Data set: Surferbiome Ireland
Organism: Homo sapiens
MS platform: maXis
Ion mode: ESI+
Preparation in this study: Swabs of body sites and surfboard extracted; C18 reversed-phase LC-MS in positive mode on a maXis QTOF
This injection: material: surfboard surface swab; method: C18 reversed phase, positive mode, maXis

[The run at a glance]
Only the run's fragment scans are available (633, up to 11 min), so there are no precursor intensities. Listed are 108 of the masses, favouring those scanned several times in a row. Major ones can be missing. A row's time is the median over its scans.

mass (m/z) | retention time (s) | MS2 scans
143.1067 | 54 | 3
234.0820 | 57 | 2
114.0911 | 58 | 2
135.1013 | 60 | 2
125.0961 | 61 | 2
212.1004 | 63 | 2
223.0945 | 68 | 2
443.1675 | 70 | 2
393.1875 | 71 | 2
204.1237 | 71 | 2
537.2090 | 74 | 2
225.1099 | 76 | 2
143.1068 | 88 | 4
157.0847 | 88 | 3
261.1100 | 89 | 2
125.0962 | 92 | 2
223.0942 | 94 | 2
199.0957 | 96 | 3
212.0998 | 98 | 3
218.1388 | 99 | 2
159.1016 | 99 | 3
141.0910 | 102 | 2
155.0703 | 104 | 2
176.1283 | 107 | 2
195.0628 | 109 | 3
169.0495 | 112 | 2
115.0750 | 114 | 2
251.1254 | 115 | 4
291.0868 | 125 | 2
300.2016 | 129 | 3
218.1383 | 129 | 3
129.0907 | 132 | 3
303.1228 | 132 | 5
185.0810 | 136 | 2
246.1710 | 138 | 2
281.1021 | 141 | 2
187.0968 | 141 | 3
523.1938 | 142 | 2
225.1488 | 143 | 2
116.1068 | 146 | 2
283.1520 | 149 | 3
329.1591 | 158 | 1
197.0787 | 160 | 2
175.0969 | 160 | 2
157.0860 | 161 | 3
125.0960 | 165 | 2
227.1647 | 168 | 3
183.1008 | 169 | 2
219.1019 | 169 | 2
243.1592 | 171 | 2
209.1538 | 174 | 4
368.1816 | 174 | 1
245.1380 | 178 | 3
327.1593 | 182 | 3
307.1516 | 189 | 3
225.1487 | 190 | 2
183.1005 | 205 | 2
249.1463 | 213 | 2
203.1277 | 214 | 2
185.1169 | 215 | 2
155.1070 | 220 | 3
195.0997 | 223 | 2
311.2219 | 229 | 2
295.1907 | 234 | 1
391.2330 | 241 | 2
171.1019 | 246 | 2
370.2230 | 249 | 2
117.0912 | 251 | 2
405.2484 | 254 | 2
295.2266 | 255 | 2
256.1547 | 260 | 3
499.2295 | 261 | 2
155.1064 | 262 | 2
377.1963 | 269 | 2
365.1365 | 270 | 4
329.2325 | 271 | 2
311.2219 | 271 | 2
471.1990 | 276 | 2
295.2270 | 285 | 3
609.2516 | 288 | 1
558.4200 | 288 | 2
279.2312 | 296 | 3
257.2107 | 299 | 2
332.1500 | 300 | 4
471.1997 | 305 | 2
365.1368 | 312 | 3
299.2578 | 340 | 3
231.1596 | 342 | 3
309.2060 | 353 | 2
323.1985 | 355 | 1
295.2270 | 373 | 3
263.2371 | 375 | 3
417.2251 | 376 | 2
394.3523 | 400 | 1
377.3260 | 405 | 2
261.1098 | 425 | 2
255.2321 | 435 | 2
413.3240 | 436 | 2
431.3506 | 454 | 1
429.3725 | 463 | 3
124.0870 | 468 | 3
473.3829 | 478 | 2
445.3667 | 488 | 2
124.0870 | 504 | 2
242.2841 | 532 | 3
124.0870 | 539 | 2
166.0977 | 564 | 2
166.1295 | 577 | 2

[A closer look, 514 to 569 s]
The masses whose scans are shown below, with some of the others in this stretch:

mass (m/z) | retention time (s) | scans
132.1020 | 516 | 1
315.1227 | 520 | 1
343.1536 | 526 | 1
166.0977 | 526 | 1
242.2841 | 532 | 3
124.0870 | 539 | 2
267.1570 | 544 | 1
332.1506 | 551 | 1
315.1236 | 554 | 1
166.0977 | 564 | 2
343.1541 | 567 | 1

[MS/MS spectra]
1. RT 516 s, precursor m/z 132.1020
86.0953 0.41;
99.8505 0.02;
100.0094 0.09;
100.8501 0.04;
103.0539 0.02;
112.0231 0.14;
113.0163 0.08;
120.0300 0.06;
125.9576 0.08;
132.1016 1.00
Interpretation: Ion formula C6H14NO2+; adduct and structure open.

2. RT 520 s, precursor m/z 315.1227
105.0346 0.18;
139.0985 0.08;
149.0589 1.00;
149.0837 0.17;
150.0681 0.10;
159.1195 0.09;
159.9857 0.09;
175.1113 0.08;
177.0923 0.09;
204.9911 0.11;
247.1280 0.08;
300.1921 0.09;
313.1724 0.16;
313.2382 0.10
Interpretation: Tentatively Diethylene glycol dibenzoate, O=C(OCCOCCOC(=O)c1ccccc1)c1ccccc1 (C18H18O5, [M+H]+). Confidence 0.54.
Peak formulas, by exact mass:
- m/z 149.0589 C9H9O2+
- m/z 150.0681 C9H10O2+•
- m/z 175.1113 C12H15O+
Chance of each structure for C18H18O5 [M+H]+:
- 0.54 Diethylene glycol dibenzoate, O=C(OCCOCCOC(=O)c1ccccc1)c1ccccc1
- 0.46 none of these

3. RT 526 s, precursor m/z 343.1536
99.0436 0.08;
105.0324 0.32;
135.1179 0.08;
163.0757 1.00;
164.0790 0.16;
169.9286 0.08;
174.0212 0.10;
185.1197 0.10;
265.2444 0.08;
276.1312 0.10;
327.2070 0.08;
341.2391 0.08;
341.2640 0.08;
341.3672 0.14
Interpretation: Tentatively Di(propylene glycol) dibenzoate, CC(COCC(C)OC(=O)c1ccccc1)OC(=O)c1ccccc1 (C20H22O5, [M+H]+). Confidence 0.54. Likely class: Benzene and substituted derivatives.
Peak formulas, by exact mass:
- m/z 99.0436 C5H7O2+
- m/z 163.0757 C10H11O2+
Chance of each structure for C20H22O5 [M+H]+:
- 0.54 Di(propylene glycol) dibenzoate, CC(COCC(C)OC(=O)c1ccccc1)OC(=O)c1ccccc1
- 0.06 2-(2-benzoyloxypropoxy)propyl benzoate, CC(COC(=O)c1ccccc1)OCC(C)OC(=O)c1ccccc1
- 0.06 3-(3-benzoyloxypropoxy)propyl benzoate, O=C(OCCCOCCCOC(=O)c1ccccc1)c1ccccc1
- 0.34 none of these

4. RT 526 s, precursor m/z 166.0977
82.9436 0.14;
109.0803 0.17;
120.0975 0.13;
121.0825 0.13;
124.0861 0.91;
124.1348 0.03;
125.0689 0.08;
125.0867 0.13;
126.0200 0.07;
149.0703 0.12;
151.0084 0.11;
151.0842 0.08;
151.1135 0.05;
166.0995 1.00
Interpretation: Losses from the precursor: NH3 to 149.0703, C2H2O to 124.0861. Low-mass fragments fit 124.0861 C6H10N3+. Tentative formulas, best first: C8H12N3O+ 0.45. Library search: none.

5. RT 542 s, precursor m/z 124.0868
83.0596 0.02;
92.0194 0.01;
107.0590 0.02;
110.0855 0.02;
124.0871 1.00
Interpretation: Ion formula C6H10N3+; adduct and structure open. A better scan would help confirm this.

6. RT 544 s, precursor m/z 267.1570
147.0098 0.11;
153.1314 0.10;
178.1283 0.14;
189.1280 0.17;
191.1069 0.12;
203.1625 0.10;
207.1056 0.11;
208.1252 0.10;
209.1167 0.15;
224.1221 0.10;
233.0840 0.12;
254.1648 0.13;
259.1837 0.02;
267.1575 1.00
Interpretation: Tentative composition C13H24NaO4+. A better scan would help confirm this.

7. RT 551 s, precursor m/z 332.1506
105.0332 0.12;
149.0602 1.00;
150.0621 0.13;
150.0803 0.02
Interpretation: Tentative composition C18H22NO5+. Another ion of the same compound would help confirm this. Confidence 0.83.
Peak formulas, by exact mass:
- m/z 105.0332 C7H5O+
- m/z 149.0602 C9H9O2+

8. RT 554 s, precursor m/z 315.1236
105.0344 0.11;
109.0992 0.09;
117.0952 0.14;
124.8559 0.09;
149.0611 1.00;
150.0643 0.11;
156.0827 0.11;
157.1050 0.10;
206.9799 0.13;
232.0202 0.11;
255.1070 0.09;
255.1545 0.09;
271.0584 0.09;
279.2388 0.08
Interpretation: Tentative composition C18H19O5+.

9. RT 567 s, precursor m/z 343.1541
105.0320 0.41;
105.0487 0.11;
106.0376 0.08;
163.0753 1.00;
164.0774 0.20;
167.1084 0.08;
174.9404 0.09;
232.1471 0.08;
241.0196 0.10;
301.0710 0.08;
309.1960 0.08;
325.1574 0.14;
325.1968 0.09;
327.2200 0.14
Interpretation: Likely Di(propylene glycol) dibenzoate, CC(COCC(C)OC(=O)c1ccccc1)OC(=O)c1ccccc1 or a close isomer (C20H22O5, [M+H]+). Confidence 0.74. Likely class: Benzene and substituted derivatives.
Peak formulas, by exact mass:
- m/z 163.0753 C10H11O2+
Chance of each structure for C20H22O5 [M+H]+:
- 0.43 Di(propylene glycol) dibenzoate, CC(COCC(C)OC(=O)c1ccccc1)OC(=O)c1ccccc1
- 0.08 2-(2-benzoyloxypropoxy)propyl benzoate, CC(COC(=O)c1ccccc1)OCC(C)OC(=O)c1ccccc1
- 0.07 3-(3-benzoyloxypropoxy)propyl benzoate, O=C(OCCCOCCCOC(=O)c1ccccc1)c1ccccc1
- 0.42 none of these

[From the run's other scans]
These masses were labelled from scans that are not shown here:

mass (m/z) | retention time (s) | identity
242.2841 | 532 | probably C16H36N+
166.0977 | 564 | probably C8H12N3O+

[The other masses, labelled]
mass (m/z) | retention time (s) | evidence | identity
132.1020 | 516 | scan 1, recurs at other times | probably C6H14NO2+ (perhaps background, or a peak's tail)
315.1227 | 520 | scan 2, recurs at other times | tentatively Diethylene glycol dibenzoate, C18H18O5 [M+H]+, usually a lab contaminant (perhaps background, or a peak's tail)
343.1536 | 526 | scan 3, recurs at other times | tentatively Di(propylene glycol) dibenzoate, C20H22O5 [M+H]+, usually a lab contaminant (perhaps background, or a peak's tail)
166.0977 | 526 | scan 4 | no label
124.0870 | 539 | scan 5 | probably C6H10N3+
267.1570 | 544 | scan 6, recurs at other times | tentatively C13H24NaO4+ (perhaps background, or a peak's tail)
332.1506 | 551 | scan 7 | tentatively C18H22NO5+
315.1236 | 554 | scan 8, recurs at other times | tentatively C18H19O5+ (perhaps background, or a peak's tail)
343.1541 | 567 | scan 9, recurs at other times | likely Di(propylene glycol) dibenzoate or an isomer, C20H22O5 [M+H]+, usually a lab contaminant (perhaps background, or a peak's tail)